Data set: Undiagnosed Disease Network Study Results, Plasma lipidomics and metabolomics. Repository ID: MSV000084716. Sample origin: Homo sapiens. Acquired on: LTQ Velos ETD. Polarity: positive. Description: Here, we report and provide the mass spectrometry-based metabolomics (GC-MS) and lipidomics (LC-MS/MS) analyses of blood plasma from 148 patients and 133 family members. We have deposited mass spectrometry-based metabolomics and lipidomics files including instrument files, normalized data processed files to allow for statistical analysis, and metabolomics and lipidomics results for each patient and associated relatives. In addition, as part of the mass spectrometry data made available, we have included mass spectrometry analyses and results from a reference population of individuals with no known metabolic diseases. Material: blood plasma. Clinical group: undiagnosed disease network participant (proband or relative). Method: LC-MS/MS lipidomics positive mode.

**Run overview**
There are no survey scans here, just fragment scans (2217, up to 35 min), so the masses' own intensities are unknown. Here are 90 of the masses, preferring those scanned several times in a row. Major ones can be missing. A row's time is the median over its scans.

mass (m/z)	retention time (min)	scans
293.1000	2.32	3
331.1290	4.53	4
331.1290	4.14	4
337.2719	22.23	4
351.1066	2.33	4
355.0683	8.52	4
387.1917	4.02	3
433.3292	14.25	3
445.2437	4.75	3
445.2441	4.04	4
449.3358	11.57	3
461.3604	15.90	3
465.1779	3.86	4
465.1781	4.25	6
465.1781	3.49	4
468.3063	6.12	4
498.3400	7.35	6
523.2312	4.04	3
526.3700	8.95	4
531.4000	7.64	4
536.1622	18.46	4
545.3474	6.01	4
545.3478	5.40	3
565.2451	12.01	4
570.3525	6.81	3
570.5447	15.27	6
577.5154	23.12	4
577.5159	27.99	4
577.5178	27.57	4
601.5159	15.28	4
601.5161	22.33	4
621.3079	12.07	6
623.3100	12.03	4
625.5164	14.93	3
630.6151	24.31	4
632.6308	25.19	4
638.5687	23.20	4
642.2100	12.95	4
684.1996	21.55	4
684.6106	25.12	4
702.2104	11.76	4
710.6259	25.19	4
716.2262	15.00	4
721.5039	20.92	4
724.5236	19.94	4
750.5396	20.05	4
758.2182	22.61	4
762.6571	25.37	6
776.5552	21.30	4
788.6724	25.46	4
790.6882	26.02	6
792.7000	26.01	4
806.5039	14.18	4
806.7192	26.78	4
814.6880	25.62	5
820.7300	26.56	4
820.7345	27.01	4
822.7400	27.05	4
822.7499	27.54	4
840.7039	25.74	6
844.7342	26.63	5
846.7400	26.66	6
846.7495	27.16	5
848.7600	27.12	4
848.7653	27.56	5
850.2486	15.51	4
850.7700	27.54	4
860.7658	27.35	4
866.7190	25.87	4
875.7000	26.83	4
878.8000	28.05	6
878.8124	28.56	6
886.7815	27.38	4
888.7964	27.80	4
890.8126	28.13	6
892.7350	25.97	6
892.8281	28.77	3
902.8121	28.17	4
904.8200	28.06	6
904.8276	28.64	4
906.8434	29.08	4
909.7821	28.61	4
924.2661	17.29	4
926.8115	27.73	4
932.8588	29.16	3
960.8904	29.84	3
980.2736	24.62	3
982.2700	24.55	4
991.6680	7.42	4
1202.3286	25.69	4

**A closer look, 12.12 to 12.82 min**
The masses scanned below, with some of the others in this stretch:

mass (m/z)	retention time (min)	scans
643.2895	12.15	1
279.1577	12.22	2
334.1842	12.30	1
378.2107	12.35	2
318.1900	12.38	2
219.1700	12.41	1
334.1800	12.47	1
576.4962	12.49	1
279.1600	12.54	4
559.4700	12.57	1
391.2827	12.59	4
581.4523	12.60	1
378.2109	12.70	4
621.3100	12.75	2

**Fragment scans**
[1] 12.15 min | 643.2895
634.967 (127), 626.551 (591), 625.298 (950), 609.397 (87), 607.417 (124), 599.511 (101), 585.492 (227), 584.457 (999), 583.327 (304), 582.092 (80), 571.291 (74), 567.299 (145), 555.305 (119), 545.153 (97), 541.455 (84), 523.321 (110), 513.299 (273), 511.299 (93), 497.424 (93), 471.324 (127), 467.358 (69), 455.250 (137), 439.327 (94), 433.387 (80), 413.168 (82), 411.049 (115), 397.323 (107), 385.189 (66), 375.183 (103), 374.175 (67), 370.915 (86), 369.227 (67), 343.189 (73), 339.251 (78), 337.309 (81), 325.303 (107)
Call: Composition C33H50NaO7P2+; not identified further. Another ion of the same compound would help confirm this.

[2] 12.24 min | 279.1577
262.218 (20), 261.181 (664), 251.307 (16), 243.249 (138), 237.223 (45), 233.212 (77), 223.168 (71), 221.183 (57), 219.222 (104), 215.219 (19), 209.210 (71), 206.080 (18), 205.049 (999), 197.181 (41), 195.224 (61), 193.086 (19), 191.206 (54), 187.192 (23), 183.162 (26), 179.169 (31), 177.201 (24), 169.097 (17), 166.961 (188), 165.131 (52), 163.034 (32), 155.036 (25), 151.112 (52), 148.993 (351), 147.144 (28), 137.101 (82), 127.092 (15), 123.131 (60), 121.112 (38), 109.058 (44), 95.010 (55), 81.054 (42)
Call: Ion formula probably C16H23O4+. Much of the strong signal is not assigned to this ion.

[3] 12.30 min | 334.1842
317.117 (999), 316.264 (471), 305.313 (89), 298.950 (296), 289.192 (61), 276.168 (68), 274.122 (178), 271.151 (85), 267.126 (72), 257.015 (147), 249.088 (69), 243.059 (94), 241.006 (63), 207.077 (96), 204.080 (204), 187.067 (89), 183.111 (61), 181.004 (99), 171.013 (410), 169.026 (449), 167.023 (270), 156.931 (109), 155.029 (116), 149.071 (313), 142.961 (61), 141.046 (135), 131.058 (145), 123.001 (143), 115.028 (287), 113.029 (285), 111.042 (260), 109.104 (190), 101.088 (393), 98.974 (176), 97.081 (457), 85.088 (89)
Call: Composition C15H28NO7+; not identified further. This scan alone may not settle the call. Much of the strong signal is not assigned to this ion.

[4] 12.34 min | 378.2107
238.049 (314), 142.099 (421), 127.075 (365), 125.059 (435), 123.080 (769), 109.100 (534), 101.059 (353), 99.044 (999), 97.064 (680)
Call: Ion formula probably C17H32NO8+. This scan alone may not settle the call. Confidence 0.70.
Peak formulas, by exact mass: 127.075 = C7H11O2+ | 125.059 = C7H9O2+ | 123.080 = C8H11O+ | 109.100 = C8H13+ | 101.059 = C5H9O2+ | 99.044 = C5H7O2+ | 97.064 = C6H9O+

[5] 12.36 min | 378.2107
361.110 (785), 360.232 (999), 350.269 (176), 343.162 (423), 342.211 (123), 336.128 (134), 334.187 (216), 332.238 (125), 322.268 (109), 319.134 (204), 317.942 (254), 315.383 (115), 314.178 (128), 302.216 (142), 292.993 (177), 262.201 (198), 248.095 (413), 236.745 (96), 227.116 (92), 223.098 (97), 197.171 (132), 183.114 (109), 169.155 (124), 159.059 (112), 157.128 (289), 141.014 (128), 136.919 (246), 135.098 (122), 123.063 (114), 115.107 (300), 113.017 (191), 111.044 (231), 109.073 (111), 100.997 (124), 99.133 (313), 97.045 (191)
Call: Ion formula probably C17H32NO8+. This scan alone may not settle the call. Much of the strong signal is not assigned to this ion.

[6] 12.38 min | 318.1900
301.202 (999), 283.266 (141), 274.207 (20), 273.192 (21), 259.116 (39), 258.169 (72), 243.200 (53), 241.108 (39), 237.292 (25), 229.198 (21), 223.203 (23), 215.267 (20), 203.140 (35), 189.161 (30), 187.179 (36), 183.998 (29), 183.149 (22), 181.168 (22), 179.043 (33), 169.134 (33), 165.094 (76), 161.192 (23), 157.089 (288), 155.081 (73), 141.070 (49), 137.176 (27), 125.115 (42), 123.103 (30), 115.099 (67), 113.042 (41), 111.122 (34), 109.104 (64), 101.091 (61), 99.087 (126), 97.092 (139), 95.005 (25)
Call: Composition C15H28NO6+; not identified further. This scan alone may not settle the call. Much of the strong signal is not assigned to this ion.

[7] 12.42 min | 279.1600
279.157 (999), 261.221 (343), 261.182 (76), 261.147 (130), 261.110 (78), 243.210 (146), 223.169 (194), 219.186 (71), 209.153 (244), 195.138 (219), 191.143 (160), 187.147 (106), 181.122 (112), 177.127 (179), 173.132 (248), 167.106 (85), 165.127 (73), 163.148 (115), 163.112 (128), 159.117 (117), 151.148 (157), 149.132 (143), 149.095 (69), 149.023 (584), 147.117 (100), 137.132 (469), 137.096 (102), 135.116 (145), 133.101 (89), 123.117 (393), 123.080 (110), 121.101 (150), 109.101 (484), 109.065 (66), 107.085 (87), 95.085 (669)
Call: Low-mass fragments fit 173.132 C13H17+, 165.127 C11H17O+, 163.148 C12H19+, 163.112 C11H15O+, 159.117 C12H15+, 151.148 C11H19+, 149.132 C11H17+, 149.095 C10H13O+, 147.117 C11H15+, 137.132 C10H17+, 137.096 C9H13O+, 135.116 C10H15+, 133.101 C10H13+, 123.117 C9H15+, 123.080 C8H11O+, 121.101 C9H13+, 109.101 C8H13+, 109.065 C7H9O+, 107.085 C8H11+, 95.085 C7H11+.

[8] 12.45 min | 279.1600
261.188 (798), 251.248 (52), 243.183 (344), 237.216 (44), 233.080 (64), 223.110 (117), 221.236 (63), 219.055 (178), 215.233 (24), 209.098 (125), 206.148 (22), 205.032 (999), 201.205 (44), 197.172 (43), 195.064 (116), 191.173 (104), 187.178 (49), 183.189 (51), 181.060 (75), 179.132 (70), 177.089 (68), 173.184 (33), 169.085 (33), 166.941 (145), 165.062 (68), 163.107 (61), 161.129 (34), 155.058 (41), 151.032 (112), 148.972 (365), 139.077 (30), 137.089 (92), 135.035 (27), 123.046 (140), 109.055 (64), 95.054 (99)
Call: Precursor loses HCl to 243.183.

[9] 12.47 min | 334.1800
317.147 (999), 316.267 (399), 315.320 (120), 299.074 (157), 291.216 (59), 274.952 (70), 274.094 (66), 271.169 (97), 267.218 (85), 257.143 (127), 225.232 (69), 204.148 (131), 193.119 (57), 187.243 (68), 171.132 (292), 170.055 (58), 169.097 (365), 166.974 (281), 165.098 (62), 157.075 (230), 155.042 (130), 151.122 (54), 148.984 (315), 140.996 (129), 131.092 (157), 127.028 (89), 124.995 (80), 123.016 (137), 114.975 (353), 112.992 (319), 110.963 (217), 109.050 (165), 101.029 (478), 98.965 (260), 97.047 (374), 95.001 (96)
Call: Low-mass fragments fit 169.097 C8H13N2O2+, 157.075 C10H9N2+, 151.122 C9H15N2+, 109.050 C3H9O4+.

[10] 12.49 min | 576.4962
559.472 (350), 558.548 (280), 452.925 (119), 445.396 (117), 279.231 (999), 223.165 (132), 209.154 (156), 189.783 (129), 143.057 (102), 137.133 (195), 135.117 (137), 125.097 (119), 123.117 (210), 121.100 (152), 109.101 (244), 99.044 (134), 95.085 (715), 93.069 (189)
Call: Likely formula C36H62O4 ([M+NH4]+, ion C36H66NO4+). Confidence 0.78.
Peak formulas, by exact mass: 559.472 = C36H63O4+ | 279.231 = C18H31O2+ | 137.133 = C10H17+ | 135.117 = C10H15+ | 123.117 = C9H15+ | 121.100 = C9H13+ | 109.101 = C8H13+ | 99.044 = C5H7O2+ | 95.085 = C7H11+ | 93.069 = C7H9+
Structure candidates for C36H62O4 [M+NH4]+, most likely first: FAHFA 18:2/18:2, CCCCCC=CCC=CCCCCCCCC(=O)OC(C=CCC=CCCCCC)CCCCCCC(=O)O 7% | CCCCCC=CCC=CCCCCCCCC(=O)OC(C=CC=CCCCCCCCC(=O)O)CCCCC 6% | CCCCCC=CCC=CCCCCCCCC(=O)OC(CC=CCC=CCCCCCCCC(=O)O)CCC 6% | CCCCCC=CCC=CCCCCCCCC(=O)OC(CCCCCCC=CCC=CCCCCC)C(=O)O 5% | CCC=CCC=CCC=CCCCCCCCC(=O)OC(CC=CCCCCCCCC(=O)O)CCCCCC (in silico) 3% | something else 73%

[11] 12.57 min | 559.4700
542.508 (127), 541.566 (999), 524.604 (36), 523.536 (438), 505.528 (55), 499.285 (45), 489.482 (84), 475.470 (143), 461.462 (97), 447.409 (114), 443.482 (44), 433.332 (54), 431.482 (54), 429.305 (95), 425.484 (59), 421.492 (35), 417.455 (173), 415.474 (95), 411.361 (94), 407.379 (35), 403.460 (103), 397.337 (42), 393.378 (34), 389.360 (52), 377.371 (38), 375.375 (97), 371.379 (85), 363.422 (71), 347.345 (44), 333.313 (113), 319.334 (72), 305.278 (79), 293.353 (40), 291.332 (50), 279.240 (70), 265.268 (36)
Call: Comes out with scan 10, and the two masses fit one molecule, C36H62O4, as [M+NH4]+ there and [M+H]+ here. So this ion is probably C36H63O4+.

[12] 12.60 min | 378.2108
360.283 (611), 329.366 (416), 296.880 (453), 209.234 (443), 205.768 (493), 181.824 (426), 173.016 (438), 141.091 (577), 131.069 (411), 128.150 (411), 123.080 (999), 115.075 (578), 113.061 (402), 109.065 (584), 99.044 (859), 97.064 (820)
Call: Ion formula probably C17H32NO8+. This scan alone may not settle the call. Confidence 0.75.
Peak formulas, by exact mass: 141.091 = C8H13O2+ | 123.080 = C8H11O+ | 115.075 = C6H11O2+ | 109.065 = C7H9O+ | 99.044 = C5H7O2+ | 97.064 = C6H9O+

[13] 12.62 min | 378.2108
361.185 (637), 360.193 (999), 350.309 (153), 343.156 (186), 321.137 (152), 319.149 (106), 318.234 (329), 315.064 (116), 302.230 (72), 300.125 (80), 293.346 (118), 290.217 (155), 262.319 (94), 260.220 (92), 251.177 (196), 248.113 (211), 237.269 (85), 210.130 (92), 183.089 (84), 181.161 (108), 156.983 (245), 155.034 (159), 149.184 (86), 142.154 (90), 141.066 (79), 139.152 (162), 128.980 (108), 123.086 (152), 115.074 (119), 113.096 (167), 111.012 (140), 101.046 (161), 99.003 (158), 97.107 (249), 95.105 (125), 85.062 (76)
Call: Ion formula probably C17H32NO8+. This scan alone may not settle the call. Much of the strong signal is not assigned to this ion.

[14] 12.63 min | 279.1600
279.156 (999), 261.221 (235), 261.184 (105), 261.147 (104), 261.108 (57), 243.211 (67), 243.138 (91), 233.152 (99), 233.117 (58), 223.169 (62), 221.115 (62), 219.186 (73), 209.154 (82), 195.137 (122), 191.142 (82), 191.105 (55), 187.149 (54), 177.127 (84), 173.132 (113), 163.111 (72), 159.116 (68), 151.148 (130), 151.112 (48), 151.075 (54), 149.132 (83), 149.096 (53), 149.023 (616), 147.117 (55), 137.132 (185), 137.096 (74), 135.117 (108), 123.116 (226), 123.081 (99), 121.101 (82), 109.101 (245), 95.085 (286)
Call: Low-mass fragments fit 173.132 C13H17+, 163.111 C11H15O+, 159.116 C12H15+, 151.148 C11H19+, 151.112 C10H15O+, 149.132 C11H17+, 149.096 C10H13O+, 147.117 C11H15+, 137.132 C10H17+, 135.117 C10H15+, 123.116 C9H15+, 123.081 C8H11O+, 121.101 C9H13+, 109.101 C8H13+, 95.085 C7H11+.

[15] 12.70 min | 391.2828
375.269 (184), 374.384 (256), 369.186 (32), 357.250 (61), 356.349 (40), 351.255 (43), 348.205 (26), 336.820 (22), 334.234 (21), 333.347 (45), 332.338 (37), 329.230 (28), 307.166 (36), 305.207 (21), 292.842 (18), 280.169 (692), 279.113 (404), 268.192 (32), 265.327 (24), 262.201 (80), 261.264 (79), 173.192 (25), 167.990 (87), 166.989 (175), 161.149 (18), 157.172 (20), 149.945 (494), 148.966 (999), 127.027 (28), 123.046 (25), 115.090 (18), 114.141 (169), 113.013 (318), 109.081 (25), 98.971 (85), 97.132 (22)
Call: Ion formula probably C24H39O4+. This scan alone may not settle the call. Much of the strong signal is not assigned to this ion.

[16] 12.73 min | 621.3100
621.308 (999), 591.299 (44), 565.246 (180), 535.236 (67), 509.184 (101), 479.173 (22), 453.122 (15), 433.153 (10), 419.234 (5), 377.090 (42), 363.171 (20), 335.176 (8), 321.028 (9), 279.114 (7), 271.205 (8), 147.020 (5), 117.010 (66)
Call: Likely formula C33H50O7P2 ([M+H]+, ion C33H51O7P2+). This scan alone may not settle the call. Confidence 0.78.
Peak formulas, by exact mass: 621.308 = C33H51O7P2+ precursor | 591.299 = C32H49O6P2+ | 565.246 = C29H43O7P2+ | 535.236 = C28H41O6P2+ | 509.184 = C25H35O7P2+ | 479.173 = C24H33O6P2+ | 453.122 = C21H27O7P2+ | 433.153 = C19H31O7P2+ | 377.090 = C15H23O7P2+ | 363.171 = C20H28O4P+ | 335.176 = C19H28O3P+ | 321.028 = C11H15O7P2+ | 271.205 = C19H27O+
Structure candidates for C33H50O7P2 [M+H]+, most likely first: CC(C)(C)c1ccc(OP2OCC3(CO2)COP(=O)(Oc2ccc(C(C)(C)C)cc2C(C)(C)C)OC3)c(C(C)(C)C)c1 26% | CC(C)(C)c1ccc(OP2(=O)OCC3(CO2)COP(=O)(c2ccc(C(C)(C)C)cc2C(C)(C)C)OC3)c(C(C)(C)C)c1 (in silico) 3% | something else 71%

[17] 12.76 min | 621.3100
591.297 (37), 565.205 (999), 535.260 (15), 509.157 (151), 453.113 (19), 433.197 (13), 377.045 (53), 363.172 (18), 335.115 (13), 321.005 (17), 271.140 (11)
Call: Ion formula probably C33H51O7P2+. This scan alone may not settle the call. Much of the strong signal is not assigned to this ion.

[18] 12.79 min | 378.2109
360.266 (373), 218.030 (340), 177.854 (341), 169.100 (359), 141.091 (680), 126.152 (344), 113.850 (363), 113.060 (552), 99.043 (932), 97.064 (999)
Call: Ion formula probably C17H32NO8+. This scan alone may not settle the call. Confidence 0.70.
Peak formulas, by exact mass: 141.091 = C8H13O2+ | 113.060 = C6H9O2+ | 99.043 = C5H7O2+ | 97.064 = C6H9O+

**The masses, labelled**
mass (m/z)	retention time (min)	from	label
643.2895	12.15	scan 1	probably C33H50NaO7P2+
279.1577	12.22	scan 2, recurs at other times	tentatively C16H23O4+ (the spectrum may be mixed) (perhaps background, or a peak's tail)
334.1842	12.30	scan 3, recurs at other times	probably C15H28NO7+ (the spectrum may be mixed) (perhaps background, or a peak's tail)
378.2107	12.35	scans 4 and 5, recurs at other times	tentatively C17H32NO8+ (perhaps background, or a peak's tail)
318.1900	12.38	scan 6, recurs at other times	probably C15H28NO6+ (the spectrum may be mixed) (perhaps background, or a peak's tail)
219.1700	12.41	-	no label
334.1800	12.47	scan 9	no label
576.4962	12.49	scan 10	probably C36H62O4 [M+NH4]+
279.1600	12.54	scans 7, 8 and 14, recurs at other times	no label (perhaps background, or a peak's tail)
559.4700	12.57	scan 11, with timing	probably [M+H]+ of the molecule that gives 576.4962 (C36H62O4)
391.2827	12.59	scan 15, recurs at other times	tentatively C24H39O4+ (the spectrum may be mixed) (perhaps background, or a peak's tail)
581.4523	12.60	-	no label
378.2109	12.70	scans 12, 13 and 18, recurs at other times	tentatively C17H32NO8+ (perhaps background, or a peak's tail)
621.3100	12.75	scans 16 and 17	probably C33H50O7P2 [M+H]+

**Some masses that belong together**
- At 12.49 min, 2 masses probably come from one molecule, C36H62O4: 576.4962 [M+NH4]+ and 559.4700 [M+H]+.